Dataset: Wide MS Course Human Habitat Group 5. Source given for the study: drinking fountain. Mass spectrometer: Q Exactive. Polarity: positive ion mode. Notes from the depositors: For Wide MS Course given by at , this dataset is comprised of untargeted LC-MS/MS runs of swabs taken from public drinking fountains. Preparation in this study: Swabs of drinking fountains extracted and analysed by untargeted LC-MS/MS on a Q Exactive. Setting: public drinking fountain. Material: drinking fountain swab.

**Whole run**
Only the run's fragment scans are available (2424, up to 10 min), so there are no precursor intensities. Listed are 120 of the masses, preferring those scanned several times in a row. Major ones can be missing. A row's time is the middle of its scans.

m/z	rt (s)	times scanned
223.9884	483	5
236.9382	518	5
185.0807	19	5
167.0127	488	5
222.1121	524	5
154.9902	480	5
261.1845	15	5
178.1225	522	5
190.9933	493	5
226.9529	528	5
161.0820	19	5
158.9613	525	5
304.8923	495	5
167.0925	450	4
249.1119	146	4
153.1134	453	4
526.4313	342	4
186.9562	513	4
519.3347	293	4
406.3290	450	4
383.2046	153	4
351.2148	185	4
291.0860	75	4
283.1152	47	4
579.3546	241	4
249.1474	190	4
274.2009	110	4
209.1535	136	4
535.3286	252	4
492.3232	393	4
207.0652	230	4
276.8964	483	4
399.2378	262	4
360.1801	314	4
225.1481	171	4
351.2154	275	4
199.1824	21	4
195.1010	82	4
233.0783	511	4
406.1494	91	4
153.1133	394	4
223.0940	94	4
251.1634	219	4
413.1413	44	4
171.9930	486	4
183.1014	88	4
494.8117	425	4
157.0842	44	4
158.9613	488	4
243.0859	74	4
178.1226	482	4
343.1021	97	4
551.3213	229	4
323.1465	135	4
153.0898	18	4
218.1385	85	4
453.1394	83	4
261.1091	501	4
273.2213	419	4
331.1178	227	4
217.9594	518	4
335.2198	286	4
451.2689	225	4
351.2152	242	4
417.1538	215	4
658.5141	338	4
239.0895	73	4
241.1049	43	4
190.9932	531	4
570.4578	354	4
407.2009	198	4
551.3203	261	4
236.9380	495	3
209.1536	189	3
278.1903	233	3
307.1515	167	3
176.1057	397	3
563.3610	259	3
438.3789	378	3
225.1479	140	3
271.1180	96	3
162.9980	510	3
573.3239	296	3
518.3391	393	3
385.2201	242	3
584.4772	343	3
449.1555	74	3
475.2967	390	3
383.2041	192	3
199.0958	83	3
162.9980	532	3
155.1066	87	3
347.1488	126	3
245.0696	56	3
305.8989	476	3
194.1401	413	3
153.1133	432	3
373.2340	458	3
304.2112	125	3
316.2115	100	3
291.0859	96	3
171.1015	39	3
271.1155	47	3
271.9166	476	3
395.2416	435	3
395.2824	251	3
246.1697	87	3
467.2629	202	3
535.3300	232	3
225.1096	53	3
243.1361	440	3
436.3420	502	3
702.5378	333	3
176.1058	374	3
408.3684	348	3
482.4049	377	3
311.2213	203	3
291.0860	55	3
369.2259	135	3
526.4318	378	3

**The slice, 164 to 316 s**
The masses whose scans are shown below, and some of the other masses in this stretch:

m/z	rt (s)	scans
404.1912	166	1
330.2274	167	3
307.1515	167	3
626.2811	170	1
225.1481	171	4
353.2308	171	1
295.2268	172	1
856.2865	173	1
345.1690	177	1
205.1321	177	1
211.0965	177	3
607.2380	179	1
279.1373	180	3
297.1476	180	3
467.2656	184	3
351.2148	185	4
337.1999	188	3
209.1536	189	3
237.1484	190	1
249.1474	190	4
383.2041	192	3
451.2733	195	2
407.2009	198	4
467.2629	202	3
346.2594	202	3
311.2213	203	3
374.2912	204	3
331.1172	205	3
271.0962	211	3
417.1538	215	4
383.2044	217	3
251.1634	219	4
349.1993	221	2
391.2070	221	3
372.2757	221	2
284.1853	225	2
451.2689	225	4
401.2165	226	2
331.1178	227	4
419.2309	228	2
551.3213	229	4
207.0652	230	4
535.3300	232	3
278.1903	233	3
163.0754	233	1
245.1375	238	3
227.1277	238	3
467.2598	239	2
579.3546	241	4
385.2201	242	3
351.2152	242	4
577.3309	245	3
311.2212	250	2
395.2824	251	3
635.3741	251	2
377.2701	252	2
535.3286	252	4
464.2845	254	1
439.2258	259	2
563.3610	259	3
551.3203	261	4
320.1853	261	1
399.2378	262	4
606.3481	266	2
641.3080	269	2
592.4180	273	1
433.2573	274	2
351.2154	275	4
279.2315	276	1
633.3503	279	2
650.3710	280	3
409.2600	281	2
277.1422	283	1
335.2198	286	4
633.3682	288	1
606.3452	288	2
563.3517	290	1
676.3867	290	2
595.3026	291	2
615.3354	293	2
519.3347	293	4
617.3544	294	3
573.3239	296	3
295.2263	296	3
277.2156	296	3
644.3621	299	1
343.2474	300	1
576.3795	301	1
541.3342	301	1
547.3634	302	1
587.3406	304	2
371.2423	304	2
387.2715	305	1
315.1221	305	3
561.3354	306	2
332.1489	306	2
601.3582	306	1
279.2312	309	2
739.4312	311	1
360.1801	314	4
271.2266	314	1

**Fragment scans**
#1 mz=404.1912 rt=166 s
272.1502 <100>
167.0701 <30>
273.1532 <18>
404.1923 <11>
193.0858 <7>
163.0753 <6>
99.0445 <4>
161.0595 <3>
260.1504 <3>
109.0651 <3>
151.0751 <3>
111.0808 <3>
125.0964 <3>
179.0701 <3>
C19H26N5O5+; most likely C19H25N5O5 as [M+H]+. No structure assigned. Confidence 0.84.
Ranked candidates for C19H25N5O5 [M+H]+:
CCCCCC(=O)Cc1cnc2c3ncn(C4OC(CO)C(O)C4O)c3ncn12 (in silico) 18%
Nc1nc(C#CCCCC2(O)CCC2)nc2c1ncn2C1OC(CO)C(O)C1O 3%
something else 79%
Peak assignments:
m/z 404.1923 precursor
m/z 272.1502 C14H18N5O+
m/z 193.0858 C11H13O3+
m/z 167.0701 C9H11O3+
m/z 163.0753 C10H11O2+

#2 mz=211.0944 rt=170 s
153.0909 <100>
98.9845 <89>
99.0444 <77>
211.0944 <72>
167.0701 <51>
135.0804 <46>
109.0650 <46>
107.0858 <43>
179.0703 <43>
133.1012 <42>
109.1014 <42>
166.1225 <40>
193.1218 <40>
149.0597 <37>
C9H16NaO4+; most likely C9H16O4 as [M+Na]+. No structure assigned. Confidence 0.91. Class: Fatty Acyls. Another ion of the same compound would help confirm this.
Peak assignments:
m/z 211.0944 precursor
m/z 109.1014 C8H13+
m/z 109.0650 C7H9O+
m/z 107.0858 C8H11+
m/z 99.0444 C5H7O2+

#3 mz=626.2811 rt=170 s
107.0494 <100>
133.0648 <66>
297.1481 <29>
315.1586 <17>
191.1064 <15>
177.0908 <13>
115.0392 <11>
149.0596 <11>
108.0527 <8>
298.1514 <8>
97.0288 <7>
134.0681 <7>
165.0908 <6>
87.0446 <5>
C30H44NO13+; most likely C30H40O13 as [M+NH4]+. No structure assigned. Confidence 1.00.
Ranked candidates for C30H40O13 [M+NH4]+:
O=C(CCc1ccc(O)cc1)CC(CCc1ccc(O)cc1)OC1OC(CO)C(O)C(O)C1OC1OCC(O)(CO)C1O 5%
O=C(CCc1ccc(O)cc1)CC(CCc1ccc(O)cc1)OC1OC(COC2OC(CO)C(O)C2O)C(O)C(O)C1O 4%
O=C(CCc1ccc(O)cc1)CC(CCc1ccc(O)cc1)OC1OC(COC2OCC(O)(CO)C2O)C(O)C(O)C1O 4%
O=C(CCc1ccc(O)cc1)CC(CCc1ccc(O)cc1)OC1OCC(O)C(OC2OC(CO)C(O)C(O)C2O)C1O 3%
something else 84%
Peak assignments:
m/z 315.1586 C19H23O4+
m/z 297.1481 C19H21O3+
m/z 191.1064 C12H15O2+
m/z 177.0908 C11H13O2+
m/z 165.0908 C10H13O2+
m/z 149.0596 C9H9O2+
m/z 133.0648 C9H9O+
m/z 115.0392 C5H7O3+
m/z 107.0494 C7H7O+
m/z 97.0288 C5H5O2+
m/z 87.0446 C4H7O2+

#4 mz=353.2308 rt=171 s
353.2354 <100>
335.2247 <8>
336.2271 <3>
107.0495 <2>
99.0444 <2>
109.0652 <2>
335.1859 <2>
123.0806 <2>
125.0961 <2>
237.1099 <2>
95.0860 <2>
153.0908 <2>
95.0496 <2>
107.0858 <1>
Small ions: 109.0652 C7H9O+, 107.0858 C8H11+, 107.0495 C7H7O+, 99.0444 C5H7O2+, 95.0860 C7H11+, 95.0496 C6H7O+. No formula scored well. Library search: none.

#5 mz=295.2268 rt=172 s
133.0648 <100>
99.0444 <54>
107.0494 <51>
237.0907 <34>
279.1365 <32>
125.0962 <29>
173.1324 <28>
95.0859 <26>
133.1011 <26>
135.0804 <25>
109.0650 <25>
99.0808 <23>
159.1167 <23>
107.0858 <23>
C18H31O3+; most likely C18H30O3 as [M+H]+. No structure assigned. Confidence 0.87.
Peak assignments:
m/z 159.1167 C12H15+
m/z 133.0648 C9H9O+
m/z 109.0650 C7H9O+
m/z 107.0858 C8H11+
m/z 107.0494 C7H7O+
m/z 99.0808 C6H11O+
m/z 99.0444 C5H7O2+
m/z 95.0859 C7H11+

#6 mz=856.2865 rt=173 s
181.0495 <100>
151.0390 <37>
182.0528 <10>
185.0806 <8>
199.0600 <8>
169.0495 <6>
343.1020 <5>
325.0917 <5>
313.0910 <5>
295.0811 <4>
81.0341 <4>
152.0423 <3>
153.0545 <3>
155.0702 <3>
C38H50NO21+; most likely C38H46O21 as [M+NH4]+. No structure assigned. Confidence 0.98.
Ranked candidates for C38H46O21 [M+NH4]+:
COc1cc(C(=O)OCC2OC(Oc3cc(OC)c(OC)c(OC)c3)C(O)C(O)C2O)ccc1OC1OC(COC(=O)c2cc(OC)c(O)c(OC)c2)C(O)C(O)C1O (in silico) 11%
something else 89%
Peak assignments:
m/z 343.1020 C15H19O9+
m/z 325.0917 C15H17O8+
m/z 313.0910 C14H17O8+
m/z 199.0600 C9H11O5+
m/z 185.0806 C9H13O4+
m/z 181.0495 C9H9O4+
m/z 169.0495 C8H9O4+
m/z 151.0390 C8H7O3+

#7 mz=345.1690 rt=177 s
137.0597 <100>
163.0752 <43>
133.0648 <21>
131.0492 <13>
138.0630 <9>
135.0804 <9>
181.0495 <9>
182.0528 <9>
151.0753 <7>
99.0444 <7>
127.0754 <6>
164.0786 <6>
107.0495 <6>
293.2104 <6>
The ion is C20H25O5+. Confidence 1.00.
Peak assignments:
m/z 181.0495 C9H9O4+
m/z 163.0752 C10H11O2+
m/z 151.0753 C9H11O2+
m/z 137.0597 C8H9O2+
m/z 133.0648 C9H9O+
m/z 131.0492 C9H7O+
m/z 127.0754 C7H11O2+
m/z 107.0495 C7H7O+
m/z 99.0444 C5H7O2+

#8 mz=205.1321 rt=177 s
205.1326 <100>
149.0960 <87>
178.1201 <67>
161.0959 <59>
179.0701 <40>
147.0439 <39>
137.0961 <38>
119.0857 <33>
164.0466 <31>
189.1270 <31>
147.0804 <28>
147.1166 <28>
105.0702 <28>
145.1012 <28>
Ion formula probably C10H18N2NaO+. Another ion of the same compound would help confirm this.

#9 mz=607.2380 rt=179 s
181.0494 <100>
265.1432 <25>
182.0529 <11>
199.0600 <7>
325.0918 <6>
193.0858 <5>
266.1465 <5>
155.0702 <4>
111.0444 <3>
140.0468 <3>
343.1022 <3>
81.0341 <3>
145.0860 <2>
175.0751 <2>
The ion is C30H39O13+. Confidence 0.98.
Peak assignments:
m/z 325.0918 C15H17O8+
m/z 265.1432 C15H21O4+
m/z 199.0600 C9H11O5+
m/z 193.0858 C11H13O3+
m/z 181.0494 C9H9O4+
m/z 155.0702 C8H11O3+

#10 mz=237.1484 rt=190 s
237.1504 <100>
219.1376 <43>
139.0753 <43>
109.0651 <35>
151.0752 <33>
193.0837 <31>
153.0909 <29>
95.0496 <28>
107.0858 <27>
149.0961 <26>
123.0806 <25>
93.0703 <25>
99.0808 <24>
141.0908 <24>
C14H21O3+; most likely C14H20O3 as [M+H]+. No structure assigned. Confidence 0.80.
Ranked candidates for C14H20O3 [M+H]+:
CC(=O)C=C(C)C12OOC(C=C1C)CC2(C)C 10%
something else 90%
Peak assignments:
m/z 237.1504 precursor
m/z 219.1376 C14H19O2+ loss of H2O
m/z 151.0752 C9H11O2+ loss of C5H10O
m/z 141.0908 C8H13O2+ loss of C6H8O
m/z 139.0753 C8H11O2+ loss of C6H10O
m/z 109.0651 C7H9O+
m/z 107.0858 C8H11+
m/z 99.0808 C6H11O+
m/z 95.0496 C6H7O+
m/z 93.0703 C7H9+

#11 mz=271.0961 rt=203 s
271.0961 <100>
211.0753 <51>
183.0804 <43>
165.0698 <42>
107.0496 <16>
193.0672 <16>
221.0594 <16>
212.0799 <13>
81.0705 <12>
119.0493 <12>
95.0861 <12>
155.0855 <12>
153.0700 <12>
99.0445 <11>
The ion is C16H15O4+. Confidence 1.00.
Peak assignments:
m/z 271.0961 precursor
m/z 221.0594 C15H9O2+
m/z 211.0753 C14H11O2+ loss of C2H4O2
m/z 183.0804 C13H11O+ loss of C3H4O3
m/z 165.0698 C13H9+
m/z 155.0855 C12H11+
m/z 153.0700 C12H9+
m/z 119.0493 C8H7O+
m/z 107.0496 C7H7O+
m/z 99.0445 C5H7O2+
m/z 81.0705 C6H9+

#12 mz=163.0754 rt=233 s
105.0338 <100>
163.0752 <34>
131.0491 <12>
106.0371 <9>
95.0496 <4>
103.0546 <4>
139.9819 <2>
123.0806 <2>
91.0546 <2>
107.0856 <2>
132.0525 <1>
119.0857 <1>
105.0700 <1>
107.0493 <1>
The ion is C10H11O2+. May be an in-source fragment. Confidence 1.00.
Peak assignments:
m/z 163.0752 precursor
m/z 131.0491 C9H7O+ loss of CH4O
m/z 105.0338 C7H5O+ loss of C3H6O
m/z 95.0496 C6H7O+ loss of C4H4O

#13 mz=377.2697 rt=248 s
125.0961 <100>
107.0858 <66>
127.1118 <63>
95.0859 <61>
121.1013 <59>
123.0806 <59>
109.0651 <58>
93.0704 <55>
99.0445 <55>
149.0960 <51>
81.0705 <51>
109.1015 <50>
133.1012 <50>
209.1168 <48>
The ion is best explained as C23H37O4+.
Peak assignments:
m/z 209.1168 C12H17O3+
m/z 127.1118 C8H15O+
m/z 109.1015 C8H13+
m/z 109.0651 C7H9O+
m/z 107.0858 C8H11+
m/z 99.0445 C5H7O2+
m/z 95.0859 C7H11+
m/z 93.0704 C7H9+
m/z 81.0705 C6H9+

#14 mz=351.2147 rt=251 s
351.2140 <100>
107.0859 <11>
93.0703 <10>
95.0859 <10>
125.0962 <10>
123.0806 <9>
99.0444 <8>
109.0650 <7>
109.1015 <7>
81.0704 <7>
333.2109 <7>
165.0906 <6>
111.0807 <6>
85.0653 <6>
Ion formula probably C20H31O5+. Confidence 0.75.
Peak assignments:
m/z 351.2140 precursor
m/z 165.0906 C10H13O2+
m/z 111.0807 C7H11O+
m/z 109.1015 C8H13+
m/z 109.0650 C7H9O+
m/z 107.0859 C8H11+
m/z 99.0444 C5H7O2+
m/z 95.0859 C7H11+
m/z 93.0703 C7H9+
m/z 85.0653 C5H9O+
m/z 81.0704 C6H9+

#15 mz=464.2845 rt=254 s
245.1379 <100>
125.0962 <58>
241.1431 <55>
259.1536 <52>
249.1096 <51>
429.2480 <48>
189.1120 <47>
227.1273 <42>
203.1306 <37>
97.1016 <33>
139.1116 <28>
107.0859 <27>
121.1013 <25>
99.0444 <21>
The ion is C22H42NO9+. Confidence 1.00.
Peak assignments:
m/z 429.2480 C22H37O8+ loss of H2O + NH3
m/z 259.1536 C13H23O5+
m/z 245.1379 C12H21O5+
m/z 241.1431 C13H21O4+
m/z 227.1273 C12H19O4+
m/z 203.1306 C13H17NO+•
m/z 189.1120 C9H17O4+
m/z 139.1116 C9H15O+
m/z 107.0859 C8H11+
m/z 99.0444 C5H7O2+
m/z 97.1016 C7H13+

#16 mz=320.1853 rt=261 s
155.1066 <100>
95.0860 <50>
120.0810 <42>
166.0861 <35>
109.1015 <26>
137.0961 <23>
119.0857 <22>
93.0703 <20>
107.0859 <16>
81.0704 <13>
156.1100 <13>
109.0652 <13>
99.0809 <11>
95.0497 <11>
C18H26NO4+; most likely C18H25NO4 as [M+H]+. No structure assigned. Confidence 0.96.
Peak assignments:
m/z 166.0861 C9H12NO2+
m/z 155.1066 C9H15O2+
m/z 137.0961 C9H13O+
m/z 120.0810 C8H10N+
m/z 119.0857 C9H11+
m/z 109.1015 C8H13+
m/z 109.0652 C7H9O+
m/z 107.0859 C8H11+
m/z 99.0809 C6H11O+
m/z 95.0860 C7H11+
m/z 95.0497 C6H7O+
m/z 93.0703 C7H9+
m/z 81.0704 C6H9+

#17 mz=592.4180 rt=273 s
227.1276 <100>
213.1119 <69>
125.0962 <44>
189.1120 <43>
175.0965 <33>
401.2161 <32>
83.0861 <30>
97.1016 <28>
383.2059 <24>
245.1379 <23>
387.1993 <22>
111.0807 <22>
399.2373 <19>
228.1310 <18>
Small ions: 111.0807 C7H11O+, 97.1016 C7H13+, 83.0861 C6H11+. Formula candidates: C34H58NO7+ 0.21; C32H59NNaO7+ 0.10. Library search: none.

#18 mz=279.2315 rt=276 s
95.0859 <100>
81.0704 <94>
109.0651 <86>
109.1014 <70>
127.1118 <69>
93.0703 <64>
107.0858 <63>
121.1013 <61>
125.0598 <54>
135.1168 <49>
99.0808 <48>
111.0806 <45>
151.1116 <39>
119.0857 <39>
[M+H]+ of C18H30O2. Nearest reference: FA 18:3; the fit is partial.
Peak assignments:
m/z 151.1116 C10H15O+
m/z 135.1168 C10H15+
m/z 119.0857 C9H11+
m/z 111.0806 C7H11O+
m/z 109.1014 C8H13+
m/z 109.0651 C7H9O+
m/z 107.0858 C8H11+
m/z 99.0808 C6H11O+
m/z 95.0859 C7H11+
m/z 93.0703 C7H9+
m/z 81.0704 C6H9+

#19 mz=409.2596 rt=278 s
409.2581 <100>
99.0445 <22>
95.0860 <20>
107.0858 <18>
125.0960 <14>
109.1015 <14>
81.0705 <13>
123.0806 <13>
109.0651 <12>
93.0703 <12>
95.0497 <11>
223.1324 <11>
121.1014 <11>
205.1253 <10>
Formula only (level 4): C23H36O6, [M+H]+.
Peak assignments:
m/z 409.2581 precursor
m/z 223.1324 C13H19O3+
m/z 109.1015 C8H13+
m/z 109.0651 C7H9O+
m/z 107.0858 C8H11+
m/z 99.0445 C5H7O2+
m/z 95.0860 C7H11+
m/z 95.0497 C6H7O+
m/z 93.0703 C7H9+
m/z 81.0705 C6H9+

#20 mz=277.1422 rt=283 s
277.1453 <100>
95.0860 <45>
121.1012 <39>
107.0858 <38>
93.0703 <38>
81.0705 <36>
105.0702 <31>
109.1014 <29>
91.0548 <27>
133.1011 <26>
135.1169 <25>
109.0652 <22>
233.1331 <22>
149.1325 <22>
Formula C16H20O4 ([M+H]+), rings plus double bonds: 7. No structure assigned.
Peak assignments:
m/z 277.1453 precursor
m/z 149.1325 C11H17+
m/z 135.1169 C10H15+
m/z 109.1014 C8H13+
m/z 109.0652 C7H9O+
m/z 107.0858 C8H11+
m/z 105.0702 C8H9+
m/z 95.0860 C7H11+
m/z 93.0703 C7H9+
m/z 91.0548 C7H7+
m/z 81.0705 C6H9+

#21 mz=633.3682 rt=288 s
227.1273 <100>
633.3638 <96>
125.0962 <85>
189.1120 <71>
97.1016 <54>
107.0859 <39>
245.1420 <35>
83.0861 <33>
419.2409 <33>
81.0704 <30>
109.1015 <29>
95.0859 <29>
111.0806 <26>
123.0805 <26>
Small ions: 109.1015 C8H13+, 107.0859 C8H11+, 97.1016 C7H13+, 95.0859 C7H11+, 83.0861 C6H11+, 81.0704 C6H9+. No formula scored well. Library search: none.

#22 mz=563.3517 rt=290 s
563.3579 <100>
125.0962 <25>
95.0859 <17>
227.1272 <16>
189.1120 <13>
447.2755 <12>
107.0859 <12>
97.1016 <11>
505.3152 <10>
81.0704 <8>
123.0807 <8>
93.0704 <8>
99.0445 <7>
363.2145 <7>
Ion formula probably C30H52NaO8+. This scan alone may not settle the call. Confidence 0.67.
Peak assignments:
m/z 563.3579 precursor
m/z 227.1272 C12H19O4+
m/z 189.1120 C9H17O4+
m/z 107.0859 C8H11+
m/z 99.0445 C5H7O2+
m/z 97.1016 C7H13+
m/z 95.0859 C7H11+
m/z 93.0704 C7H9+
m/z 81.0704 C6H9+

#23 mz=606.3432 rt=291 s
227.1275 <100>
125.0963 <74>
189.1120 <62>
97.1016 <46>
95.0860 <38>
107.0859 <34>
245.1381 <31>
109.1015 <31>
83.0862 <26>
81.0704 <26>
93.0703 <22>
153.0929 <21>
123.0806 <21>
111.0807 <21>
Small ions: 109.1015 C8H13+, 107.0859 C8H11+, 97.1016 C7H13+, 95.0860 C7H11+, 93.0703 C7H9+, 83.0862 C6H11+, 81.0704 C6H9+. No formula scored well. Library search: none.

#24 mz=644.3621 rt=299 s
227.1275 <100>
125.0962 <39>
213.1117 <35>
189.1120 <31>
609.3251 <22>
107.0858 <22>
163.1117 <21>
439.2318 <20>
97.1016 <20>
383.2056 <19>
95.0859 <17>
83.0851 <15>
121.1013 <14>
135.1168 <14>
Losses from the precursor: H2O + NH3 to 609.3251. Small ions: 135.1168 C10H15+, 107.0858 C8H11+, 97.1016 C7H13+, 95.0859 C7H11+, 83.0851 C6H11+. Formula candidates: C32H54NO12+ 0.17. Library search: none.

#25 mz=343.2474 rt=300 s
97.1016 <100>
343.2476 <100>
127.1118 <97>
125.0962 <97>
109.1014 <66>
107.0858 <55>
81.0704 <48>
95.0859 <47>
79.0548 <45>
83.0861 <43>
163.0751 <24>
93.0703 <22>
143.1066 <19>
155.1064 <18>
Ion formula probably C19H35O5+.
Peak assignments:
m/z 343.2476 precursor
m/z 163.0751 C10H11O2+
m/z 155.1064 C9H15O2+
m/z 143.1066 C8H15O2+
m/z 127.1118 C8H15O+
m/z 109.1014 C8H13+
m/z 107.0858 C8H11+
m/z 97.1016 C7H13+
m/z 95.0859 C7H11+
m/z 93.0703 C7H9+
m/z 83.0861 C6H11+
m/z 81.0704 C6H9+
m/z 79.0548 C6H7+

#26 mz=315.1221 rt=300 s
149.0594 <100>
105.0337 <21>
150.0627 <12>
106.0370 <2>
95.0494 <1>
[M+H]+ of C18H18O5; probably Diethylene glycol dibenzoate, O=C(OCCOCCOC(=O)c1ccccc1)c1ccccc1 or a near isomer. Confidence 0.89.
Ranked candidates for C18H18O5 [M+H]+:
Diethylene glycol dibenzoate, O=C(OCCOCCOC(=O)c1ccccc1)c1ccccc1 42%
something else 58%
Peak assignments:
m/z 149.0594 C9H9O2+
m/z 105.0337 C7H5O+

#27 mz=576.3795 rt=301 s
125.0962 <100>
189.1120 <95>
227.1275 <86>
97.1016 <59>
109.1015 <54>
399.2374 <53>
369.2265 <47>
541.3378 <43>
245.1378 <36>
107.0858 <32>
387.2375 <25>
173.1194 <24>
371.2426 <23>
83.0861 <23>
Small ions: 109.1015 C8H13+, 107.0858 C8H11+, 97.1016 C7H13+, 83.0861 C6H11+. No formula scored well. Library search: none.

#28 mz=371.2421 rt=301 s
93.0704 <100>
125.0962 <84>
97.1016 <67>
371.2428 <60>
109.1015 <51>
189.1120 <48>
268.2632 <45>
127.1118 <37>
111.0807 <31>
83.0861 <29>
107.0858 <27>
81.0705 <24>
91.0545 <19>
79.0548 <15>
C20H35O6+; most likely C20H34O6 as [M+H]+. No structure assigned. Confidence 0.81.
Peak assignments:
m/z 371.2428 precursor
m/z 189.1120 C9H17O4+
m/z 127.1118 C8H15O+
m/z 111.0807 C7H11O+
m/z 109.1015 C8H13+
m/z 107.0858 C8H11+
m/z 97.1016 C7H13+
m/z 93.0704 C7H9+
m/z 91.0545 C7H7+
m/z 83.0861 C6H11+
m/z 81.0705 C6H9+
m/z 79.0548 C6H7+

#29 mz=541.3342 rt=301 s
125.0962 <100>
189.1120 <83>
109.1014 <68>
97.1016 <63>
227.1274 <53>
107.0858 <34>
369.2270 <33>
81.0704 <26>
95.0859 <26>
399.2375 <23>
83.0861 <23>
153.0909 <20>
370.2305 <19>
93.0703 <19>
Small ions: 109.1014 C8H13+, 107.0858 C8H11+, 97.1016 C7H13+, 95.0859 C7H11+, 93.0703 C7H9+, 83.0861 C6H11+, 81.0704 C6H9+. Formula candidates: C29H49O9+ 0.16. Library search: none.

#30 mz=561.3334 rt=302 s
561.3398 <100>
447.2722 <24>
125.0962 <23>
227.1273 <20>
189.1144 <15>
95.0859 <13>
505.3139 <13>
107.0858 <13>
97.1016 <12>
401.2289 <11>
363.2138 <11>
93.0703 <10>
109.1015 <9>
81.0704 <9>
Small ions: 109.1015 C8H13+, 107.0858 C8H11+, 97.1016 C7H13+, 95.0859 C7H11+, 93.0703 C7H9+, 81.0704 C6H9+. No formula scored well. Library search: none.

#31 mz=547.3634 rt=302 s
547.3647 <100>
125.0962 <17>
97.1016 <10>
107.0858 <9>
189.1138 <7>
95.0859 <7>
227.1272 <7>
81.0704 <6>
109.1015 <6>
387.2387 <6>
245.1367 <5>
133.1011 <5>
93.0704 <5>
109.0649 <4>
Ion formula probably C30H52NaO7+. The call may need more than this one scan. Confidence 0.54.
Peak assignments:
m/z 547.3647 precursor
m/z 387.2387 C20H35O7+
m/z 227.1272 C12H19O4+
m/z 109.1015 C8H13+
m/z 109.0649 C7H9O+
m/z 107.0858 C8H11+
m/z 97.1016 C7H13+
m/z 95.0859 C7H11+
m/z 93.0704 C7H9+
m/z 81.0704 C6H9+

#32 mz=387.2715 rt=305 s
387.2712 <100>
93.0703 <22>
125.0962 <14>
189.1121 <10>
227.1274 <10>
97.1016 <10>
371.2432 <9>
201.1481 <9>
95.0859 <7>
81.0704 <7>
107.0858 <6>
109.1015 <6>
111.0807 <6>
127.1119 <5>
C19H40NaO6+; most likely C19H40O6 as [M+Na]+. No structure assigned. Another ion of the same compound would help confirm this. Confidence 0.88.
Peak assignments:
m/z 387.2712 precursor
m/z 201.1481 C11H21O3+
m/z 189.1121 C9H17O4+
m/z 127.1119 C8H15O+
m/z 111.0807 C7H11O+
m/z 109.1015 C8H13+
m/z 107.0858 C8H11+
m/z 97.1016 C7H13+
m/z 95.0859 C7H11+
m/z 93.0703 C7H9+
m/z 81.0704 C6H9+

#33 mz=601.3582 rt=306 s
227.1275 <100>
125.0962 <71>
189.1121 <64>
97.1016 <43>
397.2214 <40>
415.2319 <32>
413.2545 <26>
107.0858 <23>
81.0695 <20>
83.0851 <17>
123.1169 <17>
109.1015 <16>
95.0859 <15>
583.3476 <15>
The ion is C31H53O11+. Another ion of the same compound would help confirm this. Confidence 0.96.
Peak assignments:
m/z 583.3476 C31H51O10+ loss of H2O
m/z 415.2319 C21H35O8+
m/z 413.2545 C22H37O7+
m/z 397.2214 C21H33O7+
m/z 227.1275 C12H19O4+
m/z 189.1121 C9H17O4+
m/z 123.1169 C9H15+
m/z 109.1015 C8H13+
m/z 107.0858 C8H11+
m/z 97.1016 C7H13+
m/z 95.0859 C7H11+
m/z 83.0851 C6H11+
m/z 81.0695 C6H9+

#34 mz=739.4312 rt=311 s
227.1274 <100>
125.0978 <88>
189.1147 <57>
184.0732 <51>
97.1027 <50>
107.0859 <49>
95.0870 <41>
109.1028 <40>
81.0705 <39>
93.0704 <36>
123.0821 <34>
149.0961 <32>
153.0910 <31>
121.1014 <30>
Small ions: 107.0859 C8H11+, 93.0704 C7H9+, 81.0705 C6H9+. No formula scored well. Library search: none.

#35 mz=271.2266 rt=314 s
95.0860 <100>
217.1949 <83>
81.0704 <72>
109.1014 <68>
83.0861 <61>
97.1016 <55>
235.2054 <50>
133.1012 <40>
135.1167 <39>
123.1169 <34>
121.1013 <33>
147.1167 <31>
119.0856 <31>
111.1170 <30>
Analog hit: 8-hydroxy-8-(3-octyloxiran-2-yl)octanoic acid | CCCCCCCCC1OC1C(O)CCCCCCC(=O)O | [M+H]+ | delta -44.0262 | -C2H4O. Formula C16H30O3, [M+H]+. The formula is firmer than the structure.
Peak assignments:
m/z 235.2054 C16H27O+ loss of 2 H2O
m/z 217.1949 C16H25+ loss of 3 H2O
m/z 147.1167 C11H15+
m/z 135.1167 C10H15+
m/z 123.1169 C9H15+
m/z 119.0856 C9H11+
m/z 111.1170 C8H15+
m/z 109.1014 C8H13+
m/z 97.1016 C7H13+
m/z 95.0860 C7H11+
m/z 83.0861 C6H11+
m/z 81.0704 C6H9+

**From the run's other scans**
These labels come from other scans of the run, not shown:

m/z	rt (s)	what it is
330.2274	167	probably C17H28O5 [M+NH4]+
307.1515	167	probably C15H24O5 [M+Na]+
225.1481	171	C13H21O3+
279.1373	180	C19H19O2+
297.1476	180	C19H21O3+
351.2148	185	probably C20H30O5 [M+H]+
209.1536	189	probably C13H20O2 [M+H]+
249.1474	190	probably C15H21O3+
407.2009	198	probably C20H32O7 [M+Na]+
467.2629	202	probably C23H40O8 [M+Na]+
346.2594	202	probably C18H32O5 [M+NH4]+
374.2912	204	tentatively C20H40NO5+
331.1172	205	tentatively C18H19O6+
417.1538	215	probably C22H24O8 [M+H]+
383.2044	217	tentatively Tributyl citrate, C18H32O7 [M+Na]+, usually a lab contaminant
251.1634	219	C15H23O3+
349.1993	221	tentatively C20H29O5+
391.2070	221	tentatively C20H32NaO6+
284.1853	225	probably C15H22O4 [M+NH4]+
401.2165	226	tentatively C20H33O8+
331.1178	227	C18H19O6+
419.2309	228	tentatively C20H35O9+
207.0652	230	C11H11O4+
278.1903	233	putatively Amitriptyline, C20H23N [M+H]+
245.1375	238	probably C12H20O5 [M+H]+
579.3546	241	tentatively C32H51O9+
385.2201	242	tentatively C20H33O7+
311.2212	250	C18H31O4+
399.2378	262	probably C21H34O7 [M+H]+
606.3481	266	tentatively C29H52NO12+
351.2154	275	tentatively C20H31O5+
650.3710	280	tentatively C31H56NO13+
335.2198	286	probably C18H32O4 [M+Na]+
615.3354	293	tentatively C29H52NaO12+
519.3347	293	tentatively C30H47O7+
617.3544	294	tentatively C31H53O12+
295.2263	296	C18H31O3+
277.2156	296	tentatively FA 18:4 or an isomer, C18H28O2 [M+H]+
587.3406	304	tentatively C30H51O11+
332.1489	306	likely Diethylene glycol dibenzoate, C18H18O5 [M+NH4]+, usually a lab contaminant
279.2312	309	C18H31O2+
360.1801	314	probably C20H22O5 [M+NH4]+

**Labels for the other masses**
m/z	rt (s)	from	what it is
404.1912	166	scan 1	probably C19H25N5O5 [M+H]+
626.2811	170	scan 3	probably C30H40O13 [M+NH4]+
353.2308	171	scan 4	not assigned
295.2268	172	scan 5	probably C18H30O3 [M+H]+
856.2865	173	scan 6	probably C38H46O21 [M+NH4]+
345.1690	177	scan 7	C20H25O5+
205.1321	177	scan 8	tentatively C10H18N2NaO+
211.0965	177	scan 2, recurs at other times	probably C9H16O4 [M+Na]+ (perhaps background, or a peak's tail)
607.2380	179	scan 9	C30H39O13+
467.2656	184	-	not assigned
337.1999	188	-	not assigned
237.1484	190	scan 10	probably C14H20O3 [M+H]+
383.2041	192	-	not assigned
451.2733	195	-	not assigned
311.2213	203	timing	probably [M+H-H2O]+ of the molecule that gives 346.2594 (C18H32O5)
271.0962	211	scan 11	C16H15O4+
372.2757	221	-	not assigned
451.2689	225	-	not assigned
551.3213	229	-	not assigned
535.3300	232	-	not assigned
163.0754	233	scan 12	C10H11O2+
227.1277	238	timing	probably [M+H-H2O]+ of the molecule that gives 245.1375 (C12H20O5)
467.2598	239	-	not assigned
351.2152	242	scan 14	tentatively C20H31O5+
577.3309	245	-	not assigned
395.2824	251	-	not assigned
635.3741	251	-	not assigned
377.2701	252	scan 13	C23H37O4+
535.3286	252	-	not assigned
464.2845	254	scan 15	C22H42NO9+
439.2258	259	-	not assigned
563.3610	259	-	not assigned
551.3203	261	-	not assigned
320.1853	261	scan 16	probably C18H25NO4 [M+H]+
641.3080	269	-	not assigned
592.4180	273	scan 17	not assigned
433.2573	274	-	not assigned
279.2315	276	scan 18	tentatively FA 18:3 or an isomer, C18H30O2 [M+H]+
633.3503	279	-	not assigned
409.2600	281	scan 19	probably C23H36O6 [M+H]+
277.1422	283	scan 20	probably C16H20O4 [M+H]+
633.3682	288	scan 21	not assigned
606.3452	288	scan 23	not assigned
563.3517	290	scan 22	tentatively C30H52NaO8+
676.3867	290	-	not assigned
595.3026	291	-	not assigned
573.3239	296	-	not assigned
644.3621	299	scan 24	not assigned
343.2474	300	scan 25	tentatively C19H35O5+
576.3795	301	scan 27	not assigned
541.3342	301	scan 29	not assigned
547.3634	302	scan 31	tentatively C30H52NaO7+
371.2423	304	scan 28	probably C20H34O6 [M+H]+
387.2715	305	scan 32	probably C19H40O6 [M+Na]+
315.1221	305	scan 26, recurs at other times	likely Diethylene glycol dibenzoate or an isomer, C18H18O5 [M+H]+, usually a lab contaminant (perhaps background, or a peak's tail)
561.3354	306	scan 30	not assigned
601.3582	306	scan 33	probably C31H53O11+
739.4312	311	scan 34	not assigned
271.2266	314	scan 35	probably C16H30O3 [M+H]+

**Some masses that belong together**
- At 202 s, 2 masses probably come from one molecule, C18H32O5: 346.2594 [M+NH4]+ and 311.2213 [M+H-H2O]+.
- At 238 s, 2 masses probably come from one molecule, C12H20O5: 245.1375 [M+H]+ and 227.1277 [M+H-H2O]+.